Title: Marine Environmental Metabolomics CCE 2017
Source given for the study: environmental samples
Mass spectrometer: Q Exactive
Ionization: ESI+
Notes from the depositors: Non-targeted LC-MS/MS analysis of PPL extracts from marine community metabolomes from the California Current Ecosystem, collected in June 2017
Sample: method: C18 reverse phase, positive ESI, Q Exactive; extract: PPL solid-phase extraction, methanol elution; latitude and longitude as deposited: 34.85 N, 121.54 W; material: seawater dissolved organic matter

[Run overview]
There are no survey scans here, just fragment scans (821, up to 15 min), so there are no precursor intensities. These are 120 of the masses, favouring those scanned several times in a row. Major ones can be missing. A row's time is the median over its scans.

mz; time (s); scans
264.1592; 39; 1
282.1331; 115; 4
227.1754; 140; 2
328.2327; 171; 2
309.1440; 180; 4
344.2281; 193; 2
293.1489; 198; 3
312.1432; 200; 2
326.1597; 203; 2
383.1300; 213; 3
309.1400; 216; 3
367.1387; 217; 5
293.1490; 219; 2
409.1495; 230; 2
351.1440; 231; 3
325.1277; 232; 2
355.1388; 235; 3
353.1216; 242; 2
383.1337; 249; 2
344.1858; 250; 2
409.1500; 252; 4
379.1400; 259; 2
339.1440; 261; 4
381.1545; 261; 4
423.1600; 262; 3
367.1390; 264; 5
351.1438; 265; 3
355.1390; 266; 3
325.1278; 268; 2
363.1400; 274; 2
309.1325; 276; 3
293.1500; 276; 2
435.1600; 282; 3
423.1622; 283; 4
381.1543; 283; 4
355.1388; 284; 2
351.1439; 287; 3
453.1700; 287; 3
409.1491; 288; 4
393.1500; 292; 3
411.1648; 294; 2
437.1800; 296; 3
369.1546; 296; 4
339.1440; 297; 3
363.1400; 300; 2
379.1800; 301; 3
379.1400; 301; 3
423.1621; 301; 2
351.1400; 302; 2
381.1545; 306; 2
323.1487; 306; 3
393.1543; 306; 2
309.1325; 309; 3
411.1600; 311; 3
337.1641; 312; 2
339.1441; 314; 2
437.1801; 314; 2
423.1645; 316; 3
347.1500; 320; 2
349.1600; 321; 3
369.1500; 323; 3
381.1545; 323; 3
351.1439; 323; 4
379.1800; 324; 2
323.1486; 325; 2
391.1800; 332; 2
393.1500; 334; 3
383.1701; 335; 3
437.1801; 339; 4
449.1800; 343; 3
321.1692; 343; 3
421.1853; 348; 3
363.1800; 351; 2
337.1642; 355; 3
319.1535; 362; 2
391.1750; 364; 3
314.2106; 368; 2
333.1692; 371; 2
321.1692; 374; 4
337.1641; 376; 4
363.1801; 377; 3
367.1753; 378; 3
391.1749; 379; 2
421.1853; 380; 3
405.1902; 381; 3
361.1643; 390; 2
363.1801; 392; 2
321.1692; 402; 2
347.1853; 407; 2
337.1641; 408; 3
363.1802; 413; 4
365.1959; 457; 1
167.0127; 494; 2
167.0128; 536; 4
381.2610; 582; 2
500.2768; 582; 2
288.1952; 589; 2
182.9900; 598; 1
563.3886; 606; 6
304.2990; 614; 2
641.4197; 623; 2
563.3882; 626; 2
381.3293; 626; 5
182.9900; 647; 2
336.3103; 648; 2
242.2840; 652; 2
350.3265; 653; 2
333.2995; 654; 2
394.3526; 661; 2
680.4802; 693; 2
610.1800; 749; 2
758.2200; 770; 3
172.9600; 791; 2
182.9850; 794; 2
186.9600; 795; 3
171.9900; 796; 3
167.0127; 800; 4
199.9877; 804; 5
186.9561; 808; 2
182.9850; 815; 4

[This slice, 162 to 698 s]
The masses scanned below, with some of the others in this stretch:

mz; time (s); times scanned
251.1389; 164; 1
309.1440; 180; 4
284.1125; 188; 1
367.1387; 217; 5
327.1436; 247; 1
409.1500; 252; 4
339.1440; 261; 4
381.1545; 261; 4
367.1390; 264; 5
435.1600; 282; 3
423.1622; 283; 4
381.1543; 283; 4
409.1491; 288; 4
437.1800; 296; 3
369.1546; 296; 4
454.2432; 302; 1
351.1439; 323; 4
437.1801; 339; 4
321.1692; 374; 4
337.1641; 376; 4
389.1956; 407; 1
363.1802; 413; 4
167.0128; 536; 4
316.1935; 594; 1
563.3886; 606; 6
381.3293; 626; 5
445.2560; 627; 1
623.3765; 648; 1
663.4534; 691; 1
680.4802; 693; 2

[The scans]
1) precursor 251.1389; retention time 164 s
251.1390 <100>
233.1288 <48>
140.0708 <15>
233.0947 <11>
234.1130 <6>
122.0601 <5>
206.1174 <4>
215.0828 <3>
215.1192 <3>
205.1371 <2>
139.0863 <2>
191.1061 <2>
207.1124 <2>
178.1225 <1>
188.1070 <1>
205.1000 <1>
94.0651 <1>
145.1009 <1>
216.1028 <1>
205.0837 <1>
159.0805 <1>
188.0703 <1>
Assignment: C13H19N2O3+; most likely C13H18N2O3 as [M+H]+. No structure assigned. Confidence 0.76.
Fragment ions:
- m/z 251.1390 precursor
- m/z 234.1130 C13H16NO3+ (NH3 lost)
- m/z 233.1288 C13H17N2O2+ (H2O lost)
- m/z 206.1174 C12H16NO2+ (CH3NO lost)
- m/z 140.0708 C7H10NO2+
- m/z 122.0601 C7H8NO+

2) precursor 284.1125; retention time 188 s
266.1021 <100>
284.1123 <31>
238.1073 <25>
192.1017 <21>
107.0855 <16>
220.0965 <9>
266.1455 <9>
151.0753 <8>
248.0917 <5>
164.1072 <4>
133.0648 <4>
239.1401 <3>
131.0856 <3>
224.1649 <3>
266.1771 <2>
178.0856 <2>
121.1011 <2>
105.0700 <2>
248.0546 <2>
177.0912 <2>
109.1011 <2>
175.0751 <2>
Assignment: C13H18NO6+; most likely C13H17NO6 as [M+H]+. No structure assigned. Confidence 0.95.
Fragment ions:
- m/z 284.1123 precursor
- m/z 266.1021 C13H16NO5+ (H2O lost)
- m/z 248.0917 C13H14NO4+ (2 H2O lost)
- m/z 238.1073 C12H16NO4+ (CH2O2 lost)
- m/z 220.0965 C12H14NO3+ (CH2O2 + H2O lost)
- m/z 192.1017 C11H14NO2+ (C2H4O4 lost)
- m/z 164.1072 C10H14NO+
- m/z 151.0753 C9H11O2+
- m/z 133.0648 C9H9O+
- m/z 107.0855 C8H11+

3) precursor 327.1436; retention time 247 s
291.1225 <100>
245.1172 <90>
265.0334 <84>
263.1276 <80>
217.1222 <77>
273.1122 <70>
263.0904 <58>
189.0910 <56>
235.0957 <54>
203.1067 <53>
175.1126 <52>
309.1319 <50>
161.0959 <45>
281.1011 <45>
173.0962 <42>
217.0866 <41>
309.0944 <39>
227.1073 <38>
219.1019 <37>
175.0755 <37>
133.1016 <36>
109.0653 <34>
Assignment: Ion formula C16H23O7+; adduct and structure open. This ion alone may not settle the call. Confidence 0.92.
Fragment ions:
- m/z 291.1225 C16H19O5+ (2 H2O lost)
- m/z 281.1011 C14H17O6+ (C2H6O lost)
- m/z 273.1122 C16H17O4+ (3 H2O lost)
- m/z 263.1276 C15H19O4+ (CH2O2 + H2O lost)
- m/z 245.1172 C15H17O3+
- m/z 235.0957 C13H15O4+ (C3H8O3 lost)
- m/z 227.1073 C15H15O2+
- m/z 219.1019 C13H15O3+
- m/z 217.1222 C14H17O2+
- m/z 217.0866 C13H13O3+
- m/z 203.1067 C13H15O2+
- m/z 189.0910 C12H13O2+
- m/z 175.1126 C12H15O+
- m/z 175.0755 C11H11O2+
- m/z 173.0962 C12H13O+
- m/z 161.0959 C11H13O+
- m/z 133.1016 C10H13+
- m/z 109.0653 C7H9O+

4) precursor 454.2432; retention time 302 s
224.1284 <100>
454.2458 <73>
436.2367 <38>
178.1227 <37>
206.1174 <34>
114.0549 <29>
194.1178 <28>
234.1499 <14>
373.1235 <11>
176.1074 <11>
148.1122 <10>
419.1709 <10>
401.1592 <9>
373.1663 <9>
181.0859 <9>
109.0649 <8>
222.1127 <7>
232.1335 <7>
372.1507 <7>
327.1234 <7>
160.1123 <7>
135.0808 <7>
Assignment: Ion formula C23H36NO8+; adduct and structure open. Confidence 0.93.
Fragment ions:
- m/z 454.2458 precursor
- m/z 234.1499 C14H20NO2+
- m/z 232.1335 C14H18NO2+
- m/z 224.1284 C12H18NO3+
- m/z 222.1127 C12H16NO3+
- m/z 206.1174 C12H16NO2+
- m/z 194.1178 C11H16NO2+
- m/z 181.0859 C10H13O3+
- m/z 178.1227 C11H16NO+
- m/z 176.1074 C11H14NO+
- m/z 160.1123 C11H14N+
- m/z 148.1122 C10H14N+
- m/z 135.0808 C9H11O+
- m/z 114.0549 C5H8NO2+
- m/z 109.0649 C7H9O+

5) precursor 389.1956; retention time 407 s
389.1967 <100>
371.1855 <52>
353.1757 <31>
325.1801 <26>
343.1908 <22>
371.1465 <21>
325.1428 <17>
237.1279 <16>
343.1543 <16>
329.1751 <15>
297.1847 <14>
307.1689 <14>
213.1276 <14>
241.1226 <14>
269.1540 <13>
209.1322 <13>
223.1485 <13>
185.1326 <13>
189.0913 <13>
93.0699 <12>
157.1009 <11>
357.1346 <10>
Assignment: Ion formula C22H29O6+; adduct and structure open. Confidence 1.00.
Fragment ions:
- m/z 389.1967 precursor
- m/z 371.1855 C22H27O5+ (H2O lost)
- m/z 353.1757 C22H25O4+ (2 H2O lost)
- m/z 343.1908 C21H27O4+ (CH2O2 lost)
- m/z 343.1543 C20H23O5+ (C2H6O lost)
- m/z 329.1751 C20H25O4+ (C2H4O2 lost)
- m/z 325.1801 C21H25O3+ (CH2O2 + H2O lost)
- m/z 325.1428 C20H21O4+
- m/z 307.1689 C21H23O2+
- m/z 297.1847 C20H25O2+ (C2H4O4 lost)
- m/z 269.1540 C18H21O2+
- m/z 241.1226 C16H17O2+
- m/z 237.1279 C17H17O+
- m/z 223.1485 C17H19+
- m/z 213.1276 C15H17O+
- m/z 209.1322 C16H17+
- m/z 189.0913 C12H13O2+
- m/z 185.1326 C14H17+
- m/z 157.1009 C12H13+
- m/z 93.0699 C7H9+

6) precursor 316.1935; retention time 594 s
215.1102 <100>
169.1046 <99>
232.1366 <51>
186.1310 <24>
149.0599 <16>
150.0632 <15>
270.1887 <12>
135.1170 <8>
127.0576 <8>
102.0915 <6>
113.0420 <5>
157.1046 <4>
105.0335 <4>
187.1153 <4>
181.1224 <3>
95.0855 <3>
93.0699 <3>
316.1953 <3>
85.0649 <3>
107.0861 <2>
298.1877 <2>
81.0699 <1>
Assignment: C16H30NO3S+; most likely C16H29NO3S as [M+H]+. No structure assigned. Confidence 0.94.
Fragment ions:
- m/z 316.1953 precursor
- m/z 270.1887 C15H28NOS+ (CH2O2 lost)
- m/z 232.1366 C11H22NO2S+ (C5H8O lost)
- m/z 215.1102 C11H19O2S+
- m/z 186.1310 C10H20NS+
- m/z 169.1046 C10H17S+
- m/z 157.1046 C9H17S+
- m/z 149.0599 C9H9O2+
- m/z 135.1170 C10H15+
- m/z 127.0576 C7H11S+
- m/z 113.0420 C6H9S+
- m/z 105.0335 C7H5O+
- m/z 102.0915 C5H12NO+

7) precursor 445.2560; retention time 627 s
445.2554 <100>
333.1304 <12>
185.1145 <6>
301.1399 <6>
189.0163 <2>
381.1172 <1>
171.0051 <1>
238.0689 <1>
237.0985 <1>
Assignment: C24H38NaO6+; most likely C24H38O6 as [M+Na]+. No structure assigned. Confidence 0.98.
Fragment ions:
- m/z 445.2554 precursor
- m/z 333.1304 C16H22NaO6+
- m/z 189.0163 C8H6NaO4+
- m/z 185.1145 C8H18NaO3+

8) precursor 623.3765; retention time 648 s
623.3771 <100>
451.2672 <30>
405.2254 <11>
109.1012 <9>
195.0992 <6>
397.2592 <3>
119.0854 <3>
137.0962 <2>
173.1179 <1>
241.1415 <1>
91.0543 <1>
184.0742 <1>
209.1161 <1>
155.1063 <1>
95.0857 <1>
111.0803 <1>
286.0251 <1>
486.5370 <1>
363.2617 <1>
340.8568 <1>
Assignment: C32H56NaO10+; most likely C32H56O10 as [M+Na]+. No structure assigned. Confidence 0.97.
Fragment ions:
- m/z 623.3771 precursor
- m/z 451.2672 C23H40NaO7+
- m/z 405.2254 C21H34NaO6+
- m/z 397.2592 C22H37O6+
- m/z 195.0992 C9H16NaO3+
- m/z 173.1179 C9H17O3+
- m/z 137.0962 C9H13O+
- m/z 119.0854 C9H11+
- m/z 109.1012 C8H13+

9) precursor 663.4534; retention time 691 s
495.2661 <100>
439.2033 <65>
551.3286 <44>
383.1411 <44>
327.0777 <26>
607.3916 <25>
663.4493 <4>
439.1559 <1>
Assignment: Ion formula C42H64O4P+; adduct and structure open. Confidence 0.99. Class: Organic phosphoric acids and derivatives.
Fragment ions:
- m/z 663.4493 precursor
- m/z 607.3916 C38H56O4P+ (C4H8 lost)
- m/z 551.3286 C34H48O4P+
- m/z 495.2661 C30H40O4P+
- m/z 439.2033 C26H32O4P+
- m/z 383.1411 C22H24O4P+
- m/z 327.0777 C18H16O4P+

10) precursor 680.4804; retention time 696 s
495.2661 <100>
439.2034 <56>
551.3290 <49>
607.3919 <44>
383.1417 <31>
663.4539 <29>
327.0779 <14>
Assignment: [M+NH4]+ of C42H63O4P, probably Tris(2,4-di-tert-butylphenyl)phosphate, CC(C)(C)c1ccc(OP(=O)(Oc2ccc(C(C)(C)C)cc2C(C)(C)C)Oc2ccc(C(C)(C)C)cc2C(C)(C)C)c(C(C)(C)C)c1. Confidence 0.84. Class: Organic phosphoric acids and derivatives.
Fragment ions:
- m/z 663.4539 C42H64O4P+ (NH3 lost)
- m/z 607.3919 C38H56O4P+ (C4H11N lost)
- m/z 551.3290 C34H48O4P+
- m/z 495.2661 C30H40O4P+
- m/z 439.2034 C26H32O4P+
- m/z 383.1417 C22H24O4P+
- m/z 327.0779 C18H16O4P+
Possible structures for C42H63O4P [M+NH4]+ (probability):
- 84% Tris(2,4-di-tert-butylphenyl)phosphate, CC(C)(C)c1ccc(OP(=O)(Oc2ccc(C(C)(C)C)cc2C(C)(C)C)Oc2ccc(C(C)(C)C)cc2C(C)(C)C)c(C(C)(C)C)c1
- 16% not listed

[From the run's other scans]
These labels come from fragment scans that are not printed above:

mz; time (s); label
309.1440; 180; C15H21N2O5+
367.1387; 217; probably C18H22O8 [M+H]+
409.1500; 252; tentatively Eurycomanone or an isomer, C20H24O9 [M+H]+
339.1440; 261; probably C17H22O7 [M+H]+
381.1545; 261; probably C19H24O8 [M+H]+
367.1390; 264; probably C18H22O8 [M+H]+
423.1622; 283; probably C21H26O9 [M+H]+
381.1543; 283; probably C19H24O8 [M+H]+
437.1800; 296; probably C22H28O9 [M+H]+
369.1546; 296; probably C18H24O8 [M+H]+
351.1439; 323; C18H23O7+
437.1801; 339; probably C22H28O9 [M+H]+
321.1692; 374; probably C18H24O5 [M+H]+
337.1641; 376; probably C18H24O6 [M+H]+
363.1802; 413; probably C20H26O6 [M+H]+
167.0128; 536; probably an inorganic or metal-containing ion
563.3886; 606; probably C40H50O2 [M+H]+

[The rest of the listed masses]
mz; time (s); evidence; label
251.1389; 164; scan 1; probably C13H18N2O3 [M+H]+
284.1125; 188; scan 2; probably C13H17NO6 [M+H]+
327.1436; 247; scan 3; probably C16H23O7+
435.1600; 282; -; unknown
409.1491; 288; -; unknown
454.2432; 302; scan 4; C23H36NO8+
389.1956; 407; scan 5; C22H29O6+
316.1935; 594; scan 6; probably C16H29NO3S [M+H]+
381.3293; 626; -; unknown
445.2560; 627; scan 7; probably C24H38O6 [M+Na]+
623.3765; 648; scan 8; probably C32H56O10 [M+Na]+
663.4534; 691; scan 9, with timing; probably [M+H]+ of the molecule that gives 680.4802 (likely Tris(2,4-di-tert-butylphenyl)phosphate), usually a lab contaminant
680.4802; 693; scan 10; likely Tris(2,4-di-tert-butylphenyl)phosphate, C42H63O4P [M+NH4]+, usually a lab contaminant

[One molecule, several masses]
- At 693 s, 2 masses probably come from one molecule, likely Tris(2,4-di-tert-butylphenyl)phosphate (C42H63O4P), usually a lab contaminant: 680.4802 [M+NH4]+ and 663.4534 [M+H]+.